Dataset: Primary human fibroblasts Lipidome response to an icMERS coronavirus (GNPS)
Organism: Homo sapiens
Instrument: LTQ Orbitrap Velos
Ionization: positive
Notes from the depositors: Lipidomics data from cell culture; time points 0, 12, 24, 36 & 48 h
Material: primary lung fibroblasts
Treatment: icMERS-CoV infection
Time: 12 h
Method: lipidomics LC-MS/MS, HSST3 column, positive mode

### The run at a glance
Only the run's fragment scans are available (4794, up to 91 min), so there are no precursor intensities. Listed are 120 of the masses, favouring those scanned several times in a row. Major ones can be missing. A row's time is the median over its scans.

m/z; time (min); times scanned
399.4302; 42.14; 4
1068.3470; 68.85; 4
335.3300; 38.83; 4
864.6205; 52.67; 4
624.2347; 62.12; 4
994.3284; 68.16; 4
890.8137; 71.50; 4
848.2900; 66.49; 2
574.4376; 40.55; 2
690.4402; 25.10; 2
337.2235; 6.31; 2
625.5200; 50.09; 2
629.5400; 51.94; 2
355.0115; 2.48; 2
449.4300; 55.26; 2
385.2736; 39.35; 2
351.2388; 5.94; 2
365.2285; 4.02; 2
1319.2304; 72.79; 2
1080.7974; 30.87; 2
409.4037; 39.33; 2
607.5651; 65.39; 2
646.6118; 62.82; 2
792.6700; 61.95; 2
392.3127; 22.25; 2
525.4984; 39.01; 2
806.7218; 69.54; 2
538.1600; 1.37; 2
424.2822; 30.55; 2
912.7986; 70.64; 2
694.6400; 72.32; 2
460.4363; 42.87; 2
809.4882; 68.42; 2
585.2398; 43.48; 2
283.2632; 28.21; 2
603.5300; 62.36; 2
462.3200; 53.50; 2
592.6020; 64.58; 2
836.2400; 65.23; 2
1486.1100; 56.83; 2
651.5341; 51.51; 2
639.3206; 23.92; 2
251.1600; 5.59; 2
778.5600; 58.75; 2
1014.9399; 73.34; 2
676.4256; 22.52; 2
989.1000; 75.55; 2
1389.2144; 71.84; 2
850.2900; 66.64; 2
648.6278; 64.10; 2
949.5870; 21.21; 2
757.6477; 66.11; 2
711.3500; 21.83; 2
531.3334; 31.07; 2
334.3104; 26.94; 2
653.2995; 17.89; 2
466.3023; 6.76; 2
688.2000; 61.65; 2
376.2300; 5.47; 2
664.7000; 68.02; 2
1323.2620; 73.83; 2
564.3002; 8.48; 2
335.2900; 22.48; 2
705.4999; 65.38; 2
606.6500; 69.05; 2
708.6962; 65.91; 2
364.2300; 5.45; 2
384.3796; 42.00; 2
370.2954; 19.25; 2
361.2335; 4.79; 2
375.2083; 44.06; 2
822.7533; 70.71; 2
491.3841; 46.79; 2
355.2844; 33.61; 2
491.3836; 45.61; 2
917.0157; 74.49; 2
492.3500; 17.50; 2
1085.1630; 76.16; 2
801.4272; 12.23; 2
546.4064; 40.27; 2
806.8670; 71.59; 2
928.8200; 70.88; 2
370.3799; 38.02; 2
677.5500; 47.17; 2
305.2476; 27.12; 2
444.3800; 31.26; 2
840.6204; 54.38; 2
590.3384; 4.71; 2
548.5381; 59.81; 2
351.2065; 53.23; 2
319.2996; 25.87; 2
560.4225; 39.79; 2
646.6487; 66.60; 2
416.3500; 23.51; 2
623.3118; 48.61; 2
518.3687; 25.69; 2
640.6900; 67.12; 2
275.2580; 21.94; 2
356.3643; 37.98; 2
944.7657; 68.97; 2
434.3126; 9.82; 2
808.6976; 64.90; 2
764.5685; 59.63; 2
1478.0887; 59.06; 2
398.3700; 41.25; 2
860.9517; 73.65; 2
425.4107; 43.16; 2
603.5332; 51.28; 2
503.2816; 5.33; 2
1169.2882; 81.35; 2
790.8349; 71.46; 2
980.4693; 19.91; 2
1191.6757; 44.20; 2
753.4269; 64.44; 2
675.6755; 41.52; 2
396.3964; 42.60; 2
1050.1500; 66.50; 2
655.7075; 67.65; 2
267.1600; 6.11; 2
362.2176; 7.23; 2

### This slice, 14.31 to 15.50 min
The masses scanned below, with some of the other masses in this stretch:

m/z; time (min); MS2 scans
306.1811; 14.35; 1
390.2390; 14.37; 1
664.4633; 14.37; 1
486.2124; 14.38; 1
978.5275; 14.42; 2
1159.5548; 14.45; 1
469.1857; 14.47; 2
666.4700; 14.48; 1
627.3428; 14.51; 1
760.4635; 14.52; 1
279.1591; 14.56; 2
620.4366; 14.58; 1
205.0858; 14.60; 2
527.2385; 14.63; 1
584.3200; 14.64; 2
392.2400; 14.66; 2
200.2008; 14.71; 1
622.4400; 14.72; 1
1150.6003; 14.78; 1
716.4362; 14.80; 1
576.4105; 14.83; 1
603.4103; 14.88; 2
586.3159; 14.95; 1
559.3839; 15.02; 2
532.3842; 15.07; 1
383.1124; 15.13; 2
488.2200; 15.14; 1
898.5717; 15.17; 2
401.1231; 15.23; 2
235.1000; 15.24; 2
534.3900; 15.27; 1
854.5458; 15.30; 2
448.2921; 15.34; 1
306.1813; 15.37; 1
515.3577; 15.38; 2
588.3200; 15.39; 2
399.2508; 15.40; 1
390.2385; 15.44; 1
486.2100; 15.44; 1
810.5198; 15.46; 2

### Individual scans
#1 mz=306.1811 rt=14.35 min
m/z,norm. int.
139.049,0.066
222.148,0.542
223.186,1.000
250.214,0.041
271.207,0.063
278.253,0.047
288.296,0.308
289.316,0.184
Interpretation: Ion formula probably C16H24N3O3+. A better scan would help confirm this.

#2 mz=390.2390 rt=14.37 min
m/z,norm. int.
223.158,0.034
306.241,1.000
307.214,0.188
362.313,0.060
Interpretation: Formula candidates: C21H32N3O4+, score 0.08.

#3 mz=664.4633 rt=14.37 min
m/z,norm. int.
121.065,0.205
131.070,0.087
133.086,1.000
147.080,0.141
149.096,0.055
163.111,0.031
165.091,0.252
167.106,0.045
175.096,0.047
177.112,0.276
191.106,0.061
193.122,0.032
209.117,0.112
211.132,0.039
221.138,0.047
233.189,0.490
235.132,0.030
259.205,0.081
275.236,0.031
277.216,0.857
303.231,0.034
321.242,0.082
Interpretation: [M+NH4]+ of C34H62O11; a weak lead is Oxtoxynol-10, CC(C)(C)CC(C)(C)c1ccc(OCCOCCOCCOCCOCCOCCOCCOCCOCCOCCO)cc1 or something close to it.
Peaks: 121.065 = C8H9O+; 131.070 = C6H11O3+; 133.086 = C6H13O3+; 147.080 = C10H11O+; 149.096 = C10H13O+; 165.091 = C10H13O2+; 167.106 = C10H15O2+; 175.096 = C8H15O4+; 177.112 = C8H17O4+; 191.106 = C12H15O2+; 209.117 = C12H17O3+; 221.138 = C10H21O5+; 233.189 = C16H25O+; 259.205 = C18H27O+; 277.216 = C18H29O2+; 321.242 = C20H33O3+
Possible structures for C34H62O11 [M+NH4]+ (probability): Oxtoxynol-10, CC(C)(C)CC(C)(C)c1ccc(OCCOCCOCCOCCOCCOCCOCCOCCOCCOCCO)cc1: 0.29; CCCCCCCCc1ccc(OCCOCCOCCOCCOCCOCCOCCOCCOCCOCCO)cc1: 0.09; CCCCCC(C)(C)c1ccc(OCCOCCOCCOCCOCCOCCOCCOCCOCCOCCO)cc1: 0.03; other: 0.59

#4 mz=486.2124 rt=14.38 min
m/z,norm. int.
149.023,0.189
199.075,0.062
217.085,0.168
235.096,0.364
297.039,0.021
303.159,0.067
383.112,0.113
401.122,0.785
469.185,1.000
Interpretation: Likely formula C26H28O8 ([M+NH4]+, ion C26H32NO8+).
Peaks: 149.023 = C8H5O3+; 199.075 = C13H11O2+; 217.085 = C13H13O3+; 235.096 = C13H15O4+; 303.159 = C18H23O4+; 383.112 = C21H19O7+; 401.122 = C21H21O8+ (C5H11N lost); 469.185 = C26H29O8+ (NH3 lost)
Possible structures for C26H28O8 [M+NH4]+ (probability): CC1(C)COC(=O)c2cccc(c2)C(=O)OCC(C)(C)COC(=O)c2cccc(c2)C(=O)OC1: 0.17; CC1(C)COC(=O)c2ccc(cc2)C(=O)OCC(C)(C)COC(=O)c2ccc(cc2)C(=O)OC1: 0.16; O=C1OCCCCCOC(=O)c2ccc(cc2)C(=O)OCCCCCOC(=O)c2ccc1cc2: 0.15; CC1(C)COC(=O)c2ccccc2C(=O)OCC(C)(C)COC(=O)c2ccccc2C(=O)OC1: 0.04; other: 0.48

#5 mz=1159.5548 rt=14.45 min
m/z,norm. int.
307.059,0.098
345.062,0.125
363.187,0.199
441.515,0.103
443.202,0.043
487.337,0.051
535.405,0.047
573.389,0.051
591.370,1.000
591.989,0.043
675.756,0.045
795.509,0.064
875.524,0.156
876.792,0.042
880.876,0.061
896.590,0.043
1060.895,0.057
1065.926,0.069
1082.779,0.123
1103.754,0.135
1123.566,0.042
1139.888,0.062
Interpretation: Ion formula probably C72H80NaO12+. This ion alone may not settle the call.

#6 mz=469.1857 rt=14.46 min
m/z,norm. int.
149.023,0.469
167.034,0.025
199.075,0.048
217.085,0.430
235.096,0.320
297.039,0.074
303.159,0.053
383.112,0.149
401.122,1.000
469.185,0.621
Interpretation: Ion formula probably C26H29O8+.
Peaks: 149.023 = C8H5O3+; 199.075 = C13H11O2+; 217.085 = C13H13O3+; 235.096 = C13H15O4+; 297.039 = C16H9O6+; 303.159 = C18H23O4+; 383.112 = C21H19O7+ (C5H10O lost); 401.122 = C21H21O8+ (C5H8 lost); 469.185 = C26H29O8+ (precursor)

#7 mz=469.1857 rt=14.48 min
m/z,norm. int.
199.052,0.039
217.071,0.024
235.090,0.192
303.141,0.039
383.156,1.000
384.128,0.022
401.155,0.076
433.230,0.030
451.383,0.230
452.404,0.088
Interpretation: Ion formula probably C26H29O8+. A better scan would help confirm this. Some main peaks are unassigned, so the spectrum may be mixed.

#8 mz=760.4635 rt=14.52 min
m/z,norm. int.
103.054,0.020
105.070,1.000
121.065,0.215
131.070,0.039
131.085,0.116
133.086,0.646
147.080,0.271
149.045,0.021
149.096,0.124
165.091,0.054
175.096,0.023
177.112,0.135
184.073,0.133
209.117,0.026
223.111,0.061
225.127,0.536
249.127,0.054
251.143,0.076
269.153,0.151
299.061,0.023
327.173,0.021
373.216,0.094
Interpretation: By mass alone: 131.085 C10H11+, 105.070 C8H9+.

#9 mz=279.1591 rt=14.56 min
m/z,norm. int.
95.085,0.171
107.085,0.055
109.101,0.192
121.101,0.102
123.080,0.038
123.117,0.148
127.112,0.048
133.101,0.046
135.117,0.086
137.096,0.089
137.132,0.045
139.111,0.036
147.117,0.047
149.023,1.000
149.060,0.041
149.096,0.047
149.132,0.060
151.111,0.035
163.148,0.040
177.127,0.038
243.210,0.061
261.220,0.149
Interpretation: Likely formula C16H22O4 ([M+H]+, ion C16H23O4+). Class: Benzene and substituted derivatives.
Peaks: 95.085 = C7H11+; 107.085 = C8H11+; 109.101 = C8H13+; 121.101 = C9H13+; 123.117 = C9H15+; 127.112 = C8H15O+; 133.101 = C10H13+; 135.117 = C10H15+; 137.096 = C9H13O+; 137.132 = C10H17+; 147.117 = C11H15+; 149.023 = C8H5O3+; 149.060 = C9H9O2+; 149.096 = C10H13O+; 149.132 = C11H17+; 163.148 = C12H19+
Possible structures for C16H22O4 [M+H]+ (probability): Dibutyl phthalate, CCCCOC(=O)c1ccccc1C(=O)OCCCC: 0.20; Diisobutyl phthalate, CC(C)COC(=O)c1ccccc1C(=O)OCC(C)C: 0.11; MEHP, CCCCC(CC)COC(=O)c1ccccc1C(=O)O: 0.06; Octyl hydrogen phthalate, CCCCCCCCOC(=O)c1ccccc1C(=O)O: 0.04; other: 0.59

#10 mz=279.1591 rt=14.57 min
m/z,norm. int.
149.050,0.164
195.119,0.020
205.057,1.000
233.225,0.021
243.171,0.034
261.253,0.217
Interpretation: The ion is C16H23O4+. A better scan would help confirm this. Some main peaks are unassigned, so the spectrum may be mixed.

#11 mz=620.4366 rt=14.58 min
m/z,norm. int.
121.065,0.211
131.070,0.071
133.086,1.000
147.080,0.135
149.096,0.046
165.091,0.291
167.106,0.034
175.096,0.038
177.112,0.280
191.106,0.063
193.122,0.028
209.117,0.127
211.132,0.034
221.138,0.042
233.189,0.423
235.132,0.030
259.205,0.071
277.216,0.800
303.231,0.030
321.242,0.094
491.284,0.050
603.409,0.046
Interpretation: [M+NH4]+ of C32H58O10; a weak lead is CCCCCCCCc1ccc(OCCOCCOCCOCCOCCOCCOCCOCCOCCO)cc1 or something close to it. Class: Benzene and substituted derivatives.
Peaks: 121.065 = C8H9O+; 131.070 = C6H11O3+; 133.086 = C6H13O3+; 147.080 = C10H11O+; 149.096 = C10H13O+; 165.091 = C10H13O2+; 177.112 = C8H17O4+; 191.106 = C12H15O2+; 209.117 = C12H17O3+; 221.138 = C10H21O5+; 233.189 = C16H25O+; 259.205 = C18H27O+; 277.216 = C18H29O2+; 321.242 = C20H33O3+; 491.284 = C24H43O10+; 603.409 = C32H59O10+ (NH3 lost)

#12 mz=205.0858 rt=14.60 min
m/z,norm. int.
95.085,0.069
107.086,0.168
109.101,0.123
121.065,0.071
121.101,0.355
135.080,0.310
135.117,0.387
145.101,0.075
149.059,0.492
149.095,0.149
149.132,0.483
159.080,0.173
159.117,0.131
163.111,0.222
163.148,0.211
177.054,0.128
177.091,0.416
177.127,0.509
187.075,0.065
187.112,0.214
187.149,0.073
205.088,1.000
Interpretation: Ion formula probably C12H13O3+.

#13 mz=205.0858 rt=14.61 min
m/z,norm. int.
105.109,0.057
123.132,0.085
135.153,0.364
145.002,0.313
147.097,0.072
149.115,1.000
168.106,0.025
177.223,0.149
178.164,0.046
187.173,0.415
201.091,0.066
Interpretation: Ion formula probably C12H13O3+. A better scan would help confirm this. Some main peaks are unassigned, so the spectrum may be mixed.

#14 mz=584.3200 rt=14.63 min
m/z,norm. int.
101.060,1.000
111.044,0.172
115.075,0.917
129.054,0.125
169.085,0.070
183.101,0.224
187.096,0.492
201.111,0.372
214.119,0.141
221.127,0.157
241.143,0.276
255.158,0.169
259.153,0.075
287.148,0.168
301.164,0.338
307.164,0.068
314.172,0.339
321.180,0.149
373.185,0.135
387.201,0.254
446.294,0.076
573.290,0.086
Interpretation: Formula candidates: C33H46NO8+, score 0.25.

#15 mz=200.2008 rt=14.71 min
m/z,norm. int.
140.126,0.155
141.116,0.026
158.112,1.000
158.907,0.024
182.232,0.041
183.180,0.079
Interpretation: Ion formula probably C12H26NO+. Some main peaks are unassigned, so the spectrum may be mixed.

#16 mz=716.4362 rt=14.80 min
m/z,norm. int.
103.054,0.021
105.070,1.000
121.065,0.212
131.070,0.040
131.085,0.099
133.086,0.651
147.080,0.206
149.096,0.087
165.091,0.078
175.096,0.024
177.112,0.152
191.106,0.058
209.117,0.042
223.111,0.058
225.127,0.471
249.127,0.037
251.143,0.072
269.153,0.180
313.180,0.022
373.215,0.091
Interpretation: By mass alone: 131.085 C10H11+, 105.070 C8H9+. Formula candidates: C40H62NO10+, score 0.14.

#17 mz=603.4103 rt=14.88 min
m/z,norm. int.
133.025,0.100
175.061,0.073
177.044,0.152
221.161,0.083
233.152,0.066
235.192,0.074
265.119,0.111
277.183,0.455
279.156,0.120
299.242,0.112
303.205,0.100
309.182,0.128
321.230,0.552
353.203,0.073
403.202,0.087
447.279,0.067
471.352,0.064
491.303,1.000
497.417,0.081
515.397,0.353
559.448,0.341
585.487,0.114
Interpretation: Ion formula probably C32H59O10+. A better scan would help confirm this. Some main peaks are unassigned, so the spectrum may be mixed.

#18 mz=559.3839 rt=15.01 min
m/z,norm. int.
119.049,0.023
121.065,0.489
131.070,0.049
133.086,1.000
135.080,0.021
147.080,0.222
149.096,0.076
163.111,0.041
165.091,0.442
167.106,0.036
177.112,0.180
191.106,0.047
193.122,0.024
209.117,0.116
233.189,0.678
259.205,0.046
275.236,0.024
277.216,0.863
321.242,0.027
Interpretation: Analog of Nonoxynol-9 (CCCCCCCCCc1ccc(OCCOCCOCCOCCOCCOCCOCCOCCOCCO)cc1); mass difference -58.0419, -C3H6O. Formula C30H54O9, [M+H]+. Treat the relationship as a lead only.
Peaks: 121.065 = C8H9O+; 133.086 = C6H13O3+; 147.080 = C10H11O+; 165.091 = C10H13O2+; 177.112 = C8H17O4+; 209.117 = C12H17O3+; 233.189 = C16H25O+; 277.216 = C18H29O2+

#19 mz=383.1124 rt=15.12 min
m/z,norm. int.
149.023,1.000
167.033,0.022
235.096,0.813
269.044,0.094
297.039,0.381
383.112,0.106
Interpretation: Ion formula probably C21H19O7+.
Peaks: 149.023 = C8H5O3+; 235.096 = C13H15O4+; 269.044 = C15H9O5+; 297.039 = C16H9O6+ (C5H10O lost); 383.112 = C21H19O7+ (precursor)

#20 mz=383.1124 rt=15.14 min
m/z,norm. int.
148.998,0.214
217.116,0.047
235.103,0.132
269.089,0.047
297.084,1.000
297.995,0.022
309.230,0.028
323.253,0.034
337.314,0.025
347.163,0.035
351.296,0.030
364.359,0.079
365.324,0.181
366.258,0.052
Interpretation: Formula candidates: C19H19ClF3N2O+, score 0.21.

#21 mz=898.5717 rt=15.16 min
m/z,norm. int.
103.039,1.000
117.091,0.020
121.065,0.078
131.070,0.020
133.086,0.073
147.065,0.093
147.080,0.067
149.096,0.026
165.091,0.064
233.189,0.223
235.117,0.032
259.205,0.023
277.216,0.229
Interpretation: Likely formula C44H80O17 ([M+NH4]+, ion C44H84NO17+).
Peaks: 103.039 = C4H7O3+; 121.065 = C8H9O+; 133.086 = C6H13O3+; 147.065 = C6H11O4+; 147.080 = C10H11O+; 165.091 = C10H13O2+; 233.189 = C16H25O+; 277.216 = C18H29O2+
Possible structures for C44H80O17 [M+NH4]+ (probability): CCCCCCCCc1ccc(OCCOCCOCCOCCOCCOCCOCCOCCOCCOCCOCCOCCOCCOCCOCC(=O)O)cc1: 0.19; CC(C)(C)CC(C)(C)c1ccc(OCCOCCOCCOCCOCCOCCOCCOCCOCCOCCOCCOCCOCCOCCOCC(=O)O)cc1 (in silico): 0.09; other: 0.72

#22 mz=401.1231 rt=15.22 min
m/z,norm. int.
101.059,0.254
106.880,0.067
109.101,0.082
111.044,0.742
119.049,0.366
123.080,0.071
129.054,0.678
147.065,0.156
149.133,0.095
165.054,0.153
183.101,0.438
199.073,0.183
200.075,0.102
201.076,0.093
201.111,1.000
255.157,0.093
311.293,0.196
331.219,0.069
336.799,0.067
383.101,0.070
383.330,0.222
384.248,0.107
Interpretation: By mass alone: 149.133 C11H17+, 109.101 C8H13+.

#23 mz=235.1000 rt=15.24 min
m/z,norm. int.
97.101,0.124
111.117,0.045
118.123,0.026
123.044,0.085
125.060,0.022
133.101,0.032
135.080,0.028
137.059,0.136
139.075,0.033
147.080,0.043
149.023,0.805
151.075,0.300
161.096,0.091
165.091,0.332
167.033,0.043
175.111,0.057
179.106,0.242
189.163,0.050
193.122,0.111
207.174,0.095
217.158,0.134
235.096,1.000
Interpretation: By mass alone: 111.117 C8H15+, 97.101 C7H13+.

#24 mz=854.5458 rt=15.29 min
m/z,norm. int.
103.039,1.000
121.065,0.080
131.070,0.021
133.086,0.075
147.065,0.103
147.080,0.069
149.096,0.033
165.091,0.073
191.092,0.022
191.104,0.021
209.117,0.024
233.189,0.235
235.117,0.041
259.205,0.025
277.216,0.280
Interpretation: [M+NH4]+ of C42H76O16; a weak lead is CCCCCCCCc1ccc(OCCOCCOCCOCCOCCOCCOCCOCCOCCOCCOCCOCCOCCOCC(=O)O)cc1 or something close to it.
Peaks: 103.039 = C4H7O3+; 121.065 = C8H9O+; 133.086 = C6H13O3+; 147.065 = C6H11O4+; 147.080 = C10H11O+; 165.091 = C10H13O2+; 233.189 = C16H25O+; 235.117 = C10H19O6+; 277.216 = C18H29O2+

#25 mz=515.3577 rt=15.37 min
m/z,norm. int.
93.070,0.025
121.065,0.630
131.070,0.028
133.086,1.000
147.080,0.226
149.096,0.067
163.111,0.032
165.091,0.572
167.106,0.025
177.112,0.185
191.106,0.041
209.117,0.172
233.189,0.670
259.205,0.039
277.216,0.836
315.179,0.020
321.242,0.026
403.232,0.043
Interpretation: [M+H]+ of C28H50O8; a weak lead is CC(C)(C)CC(C)(C)c1ccc(OCCOCCOCCOCCOCCOCCOCCO)cc1 or something close to it. Class: Benzene and substituted derivatives.
Peaks: 121.065 = C8H9O+; 147.080 = C10H11O+; 149.096 = C10H13O+; 165.091 = C10H13O2+; 191.106 = C12H15O2+; 209.117 = C12H17O3+; 233.189 = C16H25O+; 277.216 = C18H29O2+; 403.232 = C20H35O8+
Possible structures for C28H50O8 [M+H]+ (probability): CC(C)(C)CC(C)(C)c1ccc(OCCOCCOCCOCCOCCOCCOCCO)cc1: 0.39; CCCCCCCCc1ccc(OCCOCCOCCOCCOCCOCCOCCO)cc1: 0.03; other: 0.58

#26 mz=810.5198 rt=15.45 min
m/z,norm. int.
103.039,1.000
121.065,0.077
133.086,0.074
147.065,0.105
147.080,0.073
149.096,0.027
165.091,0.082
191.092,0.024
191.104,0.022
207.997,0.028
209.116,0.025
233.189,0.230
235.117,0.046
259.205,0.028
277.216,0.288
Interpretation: Likely formula C40H72O15 ([M+NH4]+, ion C40H76NO15+). Class: Benzene and substituted derivatives.
Peaks: 103.039 = C4H7O3+; 121.065 = C8H9O+; 133.086 = C6H13O3+; 147.065 = C6H11O4+; 147.080 = C10H11O+; 165.091 = C10H13O2+; 233.189 = C16H25O+; 235.117 = C10H19O6+; 277.216 = C18H29O2+
Possible structures for C40H72O15 [M+NH4]+ (probability): CCCCCCCCc1ccc(OCCOCCOCCOCCOCCOCCOCCOCCOCCOCCOCCOCCOCC(=O)O)cc1: 0.25; CC(C)(C)CC(C)(C)c1ccc(OCCOCCOCCOCCOCCOCCOCCOCCOCCOCCOCCOCCOCC(=O)O)cc1 (in silico): 0.13; other: 0.62

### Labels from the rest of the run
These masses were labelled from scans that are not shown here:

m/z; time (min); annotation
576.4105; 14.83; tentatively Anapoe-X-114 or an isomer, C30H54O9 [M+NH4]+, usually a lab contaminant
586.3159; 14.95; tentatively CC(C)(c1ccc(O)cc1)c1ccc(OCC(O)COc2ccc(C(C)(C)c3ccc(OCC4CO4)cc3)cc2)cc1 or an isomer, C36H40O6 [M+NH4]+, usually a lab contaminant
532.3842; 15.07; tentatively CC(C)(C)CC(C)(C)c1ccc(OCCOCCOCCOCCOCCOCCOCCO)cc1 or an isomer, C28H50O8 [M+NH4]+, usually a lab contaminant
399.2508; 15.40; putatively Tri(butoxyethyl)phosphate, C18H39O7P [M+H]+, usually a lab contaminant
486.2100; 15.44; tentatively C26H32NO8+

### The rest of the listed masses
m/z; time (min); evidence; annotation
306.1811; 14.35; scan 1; tentatively C16H24N3O3+
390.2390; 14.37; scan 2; unknown
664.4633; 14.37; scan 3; tentatively Oxtoxynol-10 or an isomer, C34H62O11 [M+NH4]+, usually a lab contaminant
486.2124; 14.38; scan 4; probably C26H28O8 [M+NH4]+
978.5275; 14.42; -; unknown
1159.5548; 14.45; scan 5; tentatively C72H80NaO12+
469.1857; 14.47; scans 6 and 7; tentatively C26H29O8+
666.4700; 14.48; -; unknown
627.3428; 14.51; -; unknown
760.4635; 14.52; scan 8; unknown
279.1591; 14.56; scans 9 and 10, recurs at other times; probably C16H22O4 [M+H]+ (perhaps background, or a peak's tail)
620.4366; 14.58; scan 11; tentatively CCCCCCCCc1ccc(OCCOCCOCCOCCOCCOCCOCCOCCOCCO)cc1 or an isomer, C32H58O10 [M+NH4]+, usually a lab contaminant
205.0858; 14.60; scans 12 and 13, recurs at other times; tentatively C12H13O3+ (perhaps background, or a peak's tail)
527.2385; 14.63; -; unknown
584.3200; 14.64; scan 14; unknown
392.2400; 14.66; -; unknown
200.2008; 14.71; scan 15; tentatively C12H26NO+ (the spectrum may be mixed)
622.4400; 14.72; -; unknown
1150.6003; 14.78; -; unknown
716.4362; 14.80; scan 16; unknown
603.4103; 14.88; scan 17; tentatively C32H59O10+ (the spectrum may be mixed)
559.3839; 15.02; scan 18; probably C30H54O9 [M+H]+
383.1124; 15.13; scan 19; tentatively C21H19O7+
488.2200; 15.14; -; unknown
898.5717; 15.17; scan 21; probably C44H80O17 [M+NH4]+, in a PEG-type series, so probably a contaminant
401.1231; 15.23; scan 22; unknown
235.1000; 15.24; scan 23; unknown
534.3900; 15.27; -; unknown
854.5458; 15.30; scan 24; tentatively CCCCCCCCc1ccc(OCCOCCOCCOCCOCCOCCOCCOCCOCCOCCOCCOCCOCCOCC(=O)O)cc1 or an isomer, C42H76O16 [M+NH4]+, usually a lab contaminant
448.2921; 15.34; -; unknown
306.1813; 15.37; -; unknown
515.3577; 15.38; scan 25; tentatively CC(C)(C)CC(C)(C)c1ccc(OCCOCCOCCOCCOCCOCCOCCO)cc1 or an isomer, C28H50O8 [M+H]+, usually a lab contaminant
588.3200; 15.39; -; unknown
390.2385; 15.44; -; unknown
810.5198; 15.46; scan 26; probably C40H72O15 [M+NH4]+, in a PEG-type series, so probably a contaminant